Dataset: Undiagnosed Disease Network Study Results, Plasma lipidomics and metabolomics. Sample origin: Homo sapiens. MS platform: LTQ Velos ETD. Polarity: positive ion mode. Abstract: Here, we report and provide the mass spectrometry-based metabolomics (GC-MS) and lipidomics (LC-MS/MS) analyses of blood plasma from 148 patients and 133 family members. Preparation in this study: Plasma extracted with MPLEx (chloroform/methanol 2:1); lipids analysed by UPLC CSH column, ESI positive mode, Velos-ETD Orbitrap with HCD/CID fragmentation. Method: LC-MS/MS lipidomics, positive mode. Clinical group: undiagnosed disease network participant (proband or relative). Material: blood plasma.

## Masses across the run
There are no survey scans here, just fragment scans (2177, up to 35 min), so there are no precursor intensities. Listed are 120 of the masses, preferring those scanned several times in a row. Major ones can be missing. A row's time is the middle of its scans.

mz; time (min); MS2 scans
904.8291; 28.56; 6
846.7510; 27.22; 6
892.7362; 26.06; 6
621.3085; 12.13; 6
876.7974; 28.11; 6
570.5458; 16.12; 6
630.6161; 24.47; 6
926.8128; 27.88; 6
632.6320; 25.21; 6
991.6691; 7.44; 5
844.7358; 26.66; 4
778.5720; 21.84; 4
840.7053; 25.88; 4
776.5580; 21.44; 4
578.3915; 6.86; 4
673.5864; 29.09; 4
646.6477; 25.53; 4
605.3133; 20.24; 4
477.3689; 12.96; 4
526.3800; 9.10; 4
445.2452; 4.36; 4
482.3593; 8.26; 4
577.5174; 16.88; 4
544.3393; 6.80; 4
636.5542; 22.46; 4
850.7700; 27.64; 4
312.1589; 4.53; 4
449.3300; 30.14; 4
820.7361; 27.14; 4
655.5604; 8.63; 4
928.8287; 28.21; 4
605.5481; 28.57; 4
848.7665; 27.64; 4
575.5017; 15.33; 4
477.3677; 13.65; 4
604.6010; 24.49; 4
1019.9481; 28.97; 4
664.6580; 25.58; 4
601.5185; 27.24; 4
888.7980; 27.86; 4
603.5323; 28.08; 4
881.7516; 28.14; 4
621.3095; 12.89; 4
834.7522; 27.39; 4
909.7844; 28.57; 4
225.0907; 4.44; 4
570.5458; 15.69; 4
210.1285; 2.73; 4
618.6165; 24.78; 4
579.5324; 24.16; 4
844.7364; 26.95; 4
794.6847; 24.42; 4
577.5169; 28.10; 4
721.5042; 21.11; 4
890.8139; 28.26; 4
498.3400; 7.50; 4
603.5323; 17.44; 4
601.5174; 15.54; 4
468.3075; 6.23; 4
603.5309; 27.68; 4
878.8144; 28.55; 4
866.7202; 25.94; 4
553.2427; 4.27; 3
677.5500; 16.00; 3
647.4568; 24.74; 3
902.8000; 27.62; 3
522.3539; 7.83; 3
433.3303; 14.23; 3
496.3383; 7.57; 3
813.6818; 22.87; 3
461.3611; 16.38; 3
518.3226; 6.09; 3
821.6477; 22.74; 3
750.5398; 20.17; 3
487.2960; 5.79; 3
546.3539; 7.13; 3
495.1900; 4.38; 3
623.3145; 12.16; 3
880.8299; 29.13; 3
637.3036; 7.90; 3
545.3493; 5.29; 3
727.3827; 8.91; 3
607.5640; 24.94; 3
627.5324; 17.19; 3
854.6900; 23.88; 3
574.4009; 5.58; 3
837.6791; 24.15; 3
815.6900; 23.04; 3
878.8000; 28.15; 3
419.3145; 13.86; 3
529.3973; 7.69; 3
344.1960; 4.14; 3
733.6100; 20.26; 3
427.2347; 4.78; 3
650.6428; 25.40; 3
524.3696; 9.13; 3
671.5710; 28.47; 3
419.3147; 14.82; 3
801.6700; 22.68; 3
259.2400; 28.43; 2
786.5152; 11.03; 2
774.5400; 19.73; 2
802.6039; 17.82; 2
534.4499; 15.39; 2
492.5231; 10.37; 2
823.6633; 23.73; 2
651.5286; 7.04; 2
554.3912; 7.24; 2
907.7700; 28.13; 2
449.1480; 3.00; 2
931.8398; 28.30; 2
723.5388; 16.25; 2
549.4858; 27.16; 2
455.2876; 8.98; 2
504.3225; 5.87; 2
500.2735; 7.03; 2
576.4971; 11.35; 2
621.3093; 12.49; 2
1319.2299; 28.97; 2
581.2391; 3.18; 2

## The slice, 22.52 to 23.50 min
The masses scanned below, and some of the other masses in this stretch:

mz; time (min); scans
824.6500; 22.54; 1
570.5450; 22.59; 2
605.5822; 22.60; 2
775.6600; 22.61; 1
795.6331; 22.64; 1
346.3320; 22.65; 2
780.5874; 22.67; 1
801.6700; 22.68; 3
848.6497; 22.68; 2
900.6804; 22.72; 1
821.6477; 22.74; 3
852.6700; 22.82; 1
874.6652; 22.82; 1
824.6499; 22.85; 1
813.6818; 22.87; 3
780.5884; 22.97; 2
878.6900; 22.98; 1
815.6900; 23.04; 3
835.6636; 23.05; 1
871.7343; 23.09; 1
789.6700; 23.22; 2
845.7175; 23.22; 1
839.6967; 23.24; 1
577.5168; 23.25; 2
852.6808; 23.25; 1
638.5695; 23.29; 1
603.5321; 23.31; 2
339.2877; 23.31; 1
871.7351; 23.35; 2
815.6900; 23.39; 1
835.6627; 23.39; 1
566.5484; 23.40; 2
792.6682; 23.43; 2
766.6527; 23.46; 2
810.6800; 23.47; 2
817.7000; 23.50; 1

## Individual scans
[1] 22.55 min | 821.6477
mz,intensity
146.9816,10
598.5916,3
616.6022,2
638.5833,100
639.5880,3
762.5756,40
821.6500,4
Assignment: Likely formula C46H91N2O6P ([M+Na]+, ion C46H91N2NaO6P+). Class: Sphingolipids.
Peak formulas, by exact mass:
  m/z 146.9816 C2H5NaO4P+
  m/z 762.5756 C43H82NNaO6P+
  m/z 821.6500 C46H91N2NaO6P+ precursor

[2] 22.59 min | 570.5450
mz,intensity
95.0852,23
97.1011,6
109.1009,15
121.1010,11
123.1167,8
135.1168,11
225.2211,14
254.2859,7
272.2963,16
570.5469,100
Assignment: Low-mass fragments fit 135.1168 C10H15+, 123.1167 C9H15+, 121.1010 C9H13+, 109.1009 C8H13+, 97.1011 C7H13+, 95.0852 C7H11+. No formula scored well. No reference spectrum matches.

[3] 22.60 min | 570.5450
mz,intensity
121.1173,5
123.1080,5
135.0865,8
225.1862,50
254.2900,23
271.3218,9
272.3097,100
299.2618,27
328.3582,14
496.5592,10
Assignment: Ion formula probably C35H72NO4+.

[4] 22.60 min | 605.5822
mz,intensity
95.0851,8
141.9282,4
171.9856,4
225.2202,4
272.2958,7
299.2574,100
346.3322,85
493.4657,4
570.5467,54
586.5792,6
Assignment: Likely inorganic or metal-containing ion. This scan alone may not settle the call.

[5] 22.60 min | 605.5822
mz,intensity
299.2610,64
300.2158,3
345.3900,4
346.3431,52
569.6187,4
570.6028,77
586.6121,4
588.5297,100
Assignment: Likely inorganic or metal-containing ion. This scan alone may not settle the call.

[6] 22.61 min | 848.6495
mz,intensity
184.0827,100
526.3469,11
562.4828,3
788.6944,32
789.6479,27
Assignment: Ion formula probably C50H91NO7P+. This scan alone may not settle the call.

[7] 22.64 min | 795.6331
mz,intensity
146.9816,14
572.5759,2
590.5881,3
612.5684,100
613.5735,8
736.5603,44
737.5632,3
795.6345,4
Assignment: Likely formula C44H89N2O6P ([M+Na]+, ion C44H89N2NaO6P+). Class: Sphingolipids.
Peak formulas, by exact mass:
  m/z 146.9816 C2H5NaO4P+
  m/z 736.5603 C41H80NNaO6P+
  m/z 795.6345 C44H89N2NaO6P+ precursor

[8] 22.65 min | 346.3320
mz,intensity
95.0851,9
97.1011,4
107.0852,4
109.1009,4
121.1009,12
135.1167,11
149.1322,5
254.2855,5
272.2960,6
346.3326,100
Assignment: Low-mass fragments fit 135.1167 C10H15+, 121.1009 C9H13+, 109.1009 C8H13+, 107.0852 C8H11+, 97.1011 C7H13+, 95.0851 C7H11+. No formula scored well. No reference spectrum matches.

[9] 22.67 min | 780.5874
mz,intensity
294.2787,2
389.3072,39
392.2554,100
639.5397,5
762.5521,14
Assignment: Composition C45H83NO7P+; not identified further. Class: Glycerophospholipids.
Peak formulas, by exact mass:
  m/z 389.3072 C28H39N+•
  m/z 392.2554 C19H39NO5P+
  m/z 762.5521 C45H79O7P+•

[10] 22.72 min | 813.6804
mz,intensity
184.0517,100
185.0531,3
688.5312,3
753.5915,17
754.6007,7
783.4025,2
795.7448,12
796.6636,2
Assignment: Probably SM 42:2;O2, C47H93N2O6P, as [M+H]+. This scan alone may not settle the call.

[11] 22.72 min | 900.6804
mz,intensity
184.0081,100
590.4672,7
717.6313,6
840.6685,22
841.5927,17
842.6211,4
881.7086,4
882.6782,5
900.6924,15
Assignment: Ion formula probably C54H95NO7P+. This scan alone may not settle the call.

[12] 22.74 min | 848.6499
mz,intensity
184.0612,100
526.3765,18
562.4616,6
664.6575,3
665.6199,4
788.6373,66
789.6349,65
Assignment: Ion formula probably C50H91NO7P+. This scan alone may not settle the call.

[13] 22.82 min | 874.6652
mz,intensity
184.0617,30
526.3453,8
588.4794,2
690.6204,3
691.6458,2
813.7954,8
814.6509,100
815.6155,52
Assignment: Ion formula probably C52H93NO7P+. This scan alone may not settle the call.

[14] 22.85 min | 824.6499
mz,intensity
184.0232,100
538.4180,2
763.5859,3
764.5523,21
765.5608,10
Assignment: Ion formula probably C48H91NO7P+. This scan alone may not settle the call.

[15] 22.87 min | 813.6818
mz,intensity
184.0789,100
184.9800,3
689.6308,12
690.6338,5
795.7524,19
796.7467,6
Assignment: Ion formula probably C47H94N2O6P+. This scan alone may not settle the call. Some main peaks are unassigned, so the spectrum may be mixed.

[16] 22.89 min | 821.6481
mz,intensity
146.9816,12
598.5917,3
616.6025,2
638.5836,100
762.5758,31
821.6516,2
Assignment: Likely formula C46H91N2O6P ([M+Na]+, ion C46H91N2NaO6P+). Class: Sphingolipids.
Peak formulas, by exact mass:
  m/z 146.9816 C2H5NaO4P+
  m/z 762.5758 C43H82NNaO6P+
  m/z 821.6516 C46H91N2NaO6P+ precursor

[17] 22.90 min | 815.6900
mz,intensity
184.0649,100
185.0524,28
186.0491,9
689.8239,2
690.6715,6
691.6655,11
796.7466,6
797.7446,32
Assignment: Tentatively the lipid SM 42:2;O2 (C47H93N2O6P, [M+H]+). The selected precursor is its M+2 isotope peak.

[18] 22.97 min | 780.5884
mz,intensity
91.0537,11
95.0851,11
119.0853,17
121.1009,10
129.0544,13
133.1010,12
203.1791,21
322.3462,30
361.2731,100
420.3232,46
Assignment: Composition C45H83NO7P+; not identified further. Class: Glycerophospholipids.
Peak formulas, by exact mass:
  m/z 91.0537 C7H7+
  m/z 95.0851 C7H11+
  m/z 119.0853 C9H11+
  m/z 121.1009 C9H13+
  m/z 129.0544 C6H9O3+
  m/z 133.1010 C10H13+
  m/z 203.1791 C15H23+
  m/z 322.3462 C22H44N+
  m/z 361.2731 C23H37O3+
  m/z 420.3232 C22H47NO4P+

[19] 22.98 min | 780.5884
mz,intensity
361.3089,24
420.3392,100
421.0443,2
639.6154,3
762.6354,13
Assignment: Ion formula probably C45H83NO7P+.
Peak formulas, by exact mass:
  m/z 361.3089 C24H41O2+

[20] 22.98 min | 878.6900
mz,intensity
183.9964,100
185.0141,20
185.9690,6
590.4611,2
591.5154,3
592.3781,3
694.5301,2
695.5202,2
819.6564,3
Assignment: Ion formula probably C52H95NO7P+. The selected precursor is its M+2 isotope peak.

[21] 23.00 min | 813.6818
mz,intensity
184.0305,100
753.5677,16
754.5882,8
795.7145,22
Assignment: Tentatively the lipid SM 42:2;O2 (C47H93N2O6P, [M+H]+). This scan alone may not settle the call.

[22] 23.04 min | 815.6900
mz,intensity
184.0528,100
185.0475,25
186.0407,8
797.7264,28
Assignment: Tentatively the lipid SM 42:2;O2 (C47H93N2O6P, [M+H]+). The selected precursor is its M+2 isotope peak.

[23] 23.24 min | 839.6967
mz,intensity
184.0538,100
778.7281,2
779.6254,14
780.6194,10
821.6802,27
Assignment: Ion formula probably C49H96N2O6P+. This scan alone may not settle the call.

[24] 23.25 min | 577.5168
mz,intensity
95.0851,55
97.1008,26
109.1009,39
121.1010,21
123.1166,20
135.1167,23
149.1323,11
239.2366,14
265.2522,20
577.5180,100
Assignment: Composition C37H69O4+; not identified further. Class: Glycerolipids.
Peak formulas, by exact mass:
  m/z 95.0851 C7H11+
  m/z 97.1008 C7H13+
  m/z 109.1009 C8H13+
  m/z 121.1010 C9H13+
  m/z 123.1166 C9H15+
  m/z 135.1167 C10H15+
  m/z 149.1323 C11H17+
  m/z 239.2366 C16H31O+
  m/z 265.2522 C18H33O+
  m/z 577.5180 C37H69O4+ precursor

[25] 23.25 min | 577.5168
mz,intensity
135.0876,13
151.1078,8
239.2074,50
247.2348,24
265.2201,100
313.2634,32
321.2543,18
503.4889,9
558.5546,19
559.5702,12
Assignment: Composition C37H69O4+; not identified further. This scan alone may not settle the call. Some main peaks are unassigned, so the spectrum may be mixed.

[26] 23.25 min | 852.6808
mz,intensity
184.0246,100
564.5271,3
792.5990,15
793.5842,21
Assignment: Ion formula probably C50H95NO7P+. This scan alone may not settle the call.

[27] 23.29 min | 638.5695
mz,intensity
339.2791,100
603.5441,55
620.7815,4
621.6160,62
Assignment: Composition C39H76NO5+; not identified further. This scan alone may not settle the call. Some main peaks are unassigned, so the spectrum may be mixed.

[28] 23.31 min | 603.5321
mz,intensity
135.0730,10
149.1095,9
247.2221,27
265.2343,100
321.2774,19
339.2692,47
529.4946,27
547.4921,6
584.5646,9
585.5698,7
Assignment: Ion formula probably C39H71O4+. This scan alone may not settle the call.

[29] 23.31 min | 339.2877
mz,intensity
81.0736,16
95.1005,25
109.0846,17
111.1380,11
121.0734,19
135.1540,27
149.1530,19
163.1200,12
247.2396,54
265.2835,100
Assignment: Ion formula probably C21H39O3+. This scan alone may not settle the call. Some main peaks are unassigned, so the spectrum may be mixed.

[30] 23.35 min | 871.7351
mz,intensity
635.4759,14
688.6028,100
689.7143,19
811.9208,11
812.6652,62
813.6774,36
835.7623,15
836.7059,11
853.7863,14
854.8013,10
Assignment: Neutral losses: HCl to 835.7623, C3H9N to 812.6652. No formula scored well. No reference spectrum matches.

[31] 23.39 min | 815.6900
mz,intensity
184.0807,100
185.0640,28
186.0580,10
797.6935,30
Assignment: Ion formula probably C47H94N2O6P+. The selected precursor is its M+2 isotope peak.

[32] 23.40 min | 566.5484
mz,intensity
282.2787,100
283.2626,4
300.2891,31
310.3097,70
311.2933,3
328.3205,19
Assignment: Likely formula C36H71NO3 ([M+H]+, ion C36H72NO3+).
Candidates for C36H71NO3 [M+H]+, with the chance of each:
  N-hexadecanoyl-N-(2-hydroxyethyl)octadecanamide, CCCCCCCCCCCCCCCCCC(=O)N(CCO)C(=O)CCCCCCCCCCCCCCC 0.06
  CCCCCCCCCCCCCCCCCC(=O)NCCOC(=O)CCCCCCCCCCCCCCC (in silico) 0.03
  CCCCCCCCCCCCCCCCCC(=O)OCCNC(=O)CCCCCCCCCCCCCCC (in silico) 0.03
  something else 0.88
Peak formulas, by exact mass:
  m/z 282.2787 C18H36NO+
  m/z 283.2626 C18H35O2+
  m/z 300.2891 C18H38NO2+
  m/z 310.3097 C20H40NO+
  m/z 328.3205 C20H42NO2+

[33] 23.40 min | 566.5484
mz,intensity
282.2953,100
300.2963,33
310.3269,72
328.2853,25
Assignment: Ion formula probably C36H72NO3+. This scan alone may not settle the call. Some main peaks are unassigned, so the spectrum may be mixed.

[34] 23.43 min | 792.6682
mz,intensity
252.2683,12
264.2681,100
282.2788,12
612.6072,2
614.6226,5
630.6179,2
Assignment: Probably HexCer 42:2;O2, C48H91NO8, as [M+H-H2O]+.
Peak formulas, by exact mass:
  m/z 252.2683 C17H34N+
  m/z 264.2681 C18H34N+
  m/z 282.2788 C18H36NO+
  m/z 614.6226 C42H80NO+

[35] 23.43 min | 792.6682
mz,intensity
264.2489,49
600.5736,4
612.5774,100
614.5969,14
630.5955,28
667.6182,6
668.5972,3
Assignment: Composition C48H90NO7+; not identified further. This scan alone may not settle the call.

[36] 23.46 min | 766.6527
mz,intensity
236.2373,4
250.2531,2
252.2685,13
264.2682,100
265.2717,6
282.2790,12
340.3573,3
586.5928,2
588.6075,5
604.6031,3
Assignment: Likely formula C46H89NO8 ([M+H-H2O]+, ion C46H88NO7+). Class: Sphingolipids.
Peak formulas, by exact mass:
  m/z 252.2685 C17H34N+
  m/z 264.2682 C18H34N+
  m/z 282.2790 C18H36NO+
  m/z 588.6075 C40H78NO+

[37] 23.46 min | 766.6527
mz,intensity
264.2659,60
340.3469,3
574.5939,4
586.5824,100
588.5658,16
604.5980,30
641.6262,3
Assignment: Ion formula probably C46H88NO7+.

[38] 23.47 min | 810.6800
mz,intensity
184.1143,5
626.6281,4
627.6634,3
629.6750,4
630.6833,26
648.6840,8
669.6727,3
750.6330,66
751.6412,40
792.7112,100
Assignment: Ion formula probably C48H92NO8+. This scan alone may not settle the call.

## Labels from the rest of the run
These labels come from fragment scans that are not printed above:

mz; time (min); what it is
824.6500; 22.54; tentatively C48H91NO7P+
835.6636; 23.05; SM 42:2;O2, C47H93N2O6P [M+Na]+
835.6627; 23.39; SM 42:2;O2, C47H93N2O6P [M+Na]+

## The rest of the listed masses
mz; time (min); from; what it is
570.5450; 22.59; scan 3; tentatively C35H72NO4+
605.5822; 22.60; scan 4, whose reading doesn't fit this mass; unlabelled
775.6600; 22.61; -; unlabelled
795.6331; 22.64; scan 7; probably C44H89N2O6P [M+Na]+
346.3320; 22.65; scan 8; unlabelled
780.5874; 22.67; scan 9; C45H83NO7P+
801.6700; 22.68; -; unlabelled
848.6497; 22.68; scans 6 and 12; tentatively C50H91NO7P+
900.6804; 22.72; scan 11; tentatively C54H95NO7P+
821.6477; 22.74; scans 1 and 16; probably C46H91N2O6P [M+Na]+
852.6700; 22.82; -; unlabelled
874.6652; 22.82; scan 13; tentatively C52H93NO7P+
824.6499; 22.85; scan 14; tentatively C48H91NO7P+
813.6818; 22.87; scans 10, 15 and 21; likely SM 42:2;O2, C47H93N2O6P [M+H]+
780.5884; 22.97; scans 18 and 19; C45H83NO7P+
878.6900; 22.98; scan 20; perhaps an isotope peak of C52H95NO7P+
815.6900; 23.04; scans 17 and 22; perhaps an isotope peak of C47H94N2O6P+
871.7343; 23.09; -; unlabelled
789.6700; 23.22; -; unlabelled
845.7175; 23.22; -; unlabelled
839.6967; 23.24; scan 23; tentatively C49H96N2O6P+
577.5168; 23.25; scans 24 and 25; C37H69O4+
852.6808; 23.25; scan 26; tentatively C50H95NO7P+
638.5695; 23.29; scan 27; probably C39H76NO5+ (the spectrum may be mixed)
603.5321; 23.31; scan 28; tentatively C39H71O4+
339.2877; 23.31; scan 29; tentatively C21H39O3+ (the spectrum may be mixed)
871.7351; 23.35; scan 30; unlabelled
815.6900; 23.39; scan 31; perhaps an isotope peak of C47H94N2O6P+
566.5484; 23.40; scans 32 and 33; probably C36H71NO3 [M+H]+
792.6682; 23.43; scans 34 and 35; likely HexCer 42:2;O2, C48H91NO8 [M+H-H2O]+
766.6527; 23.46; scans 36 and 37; probably C46H89NO8 [M+H-H2O]+
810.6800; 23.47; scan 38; tentatively C48H92NO8+
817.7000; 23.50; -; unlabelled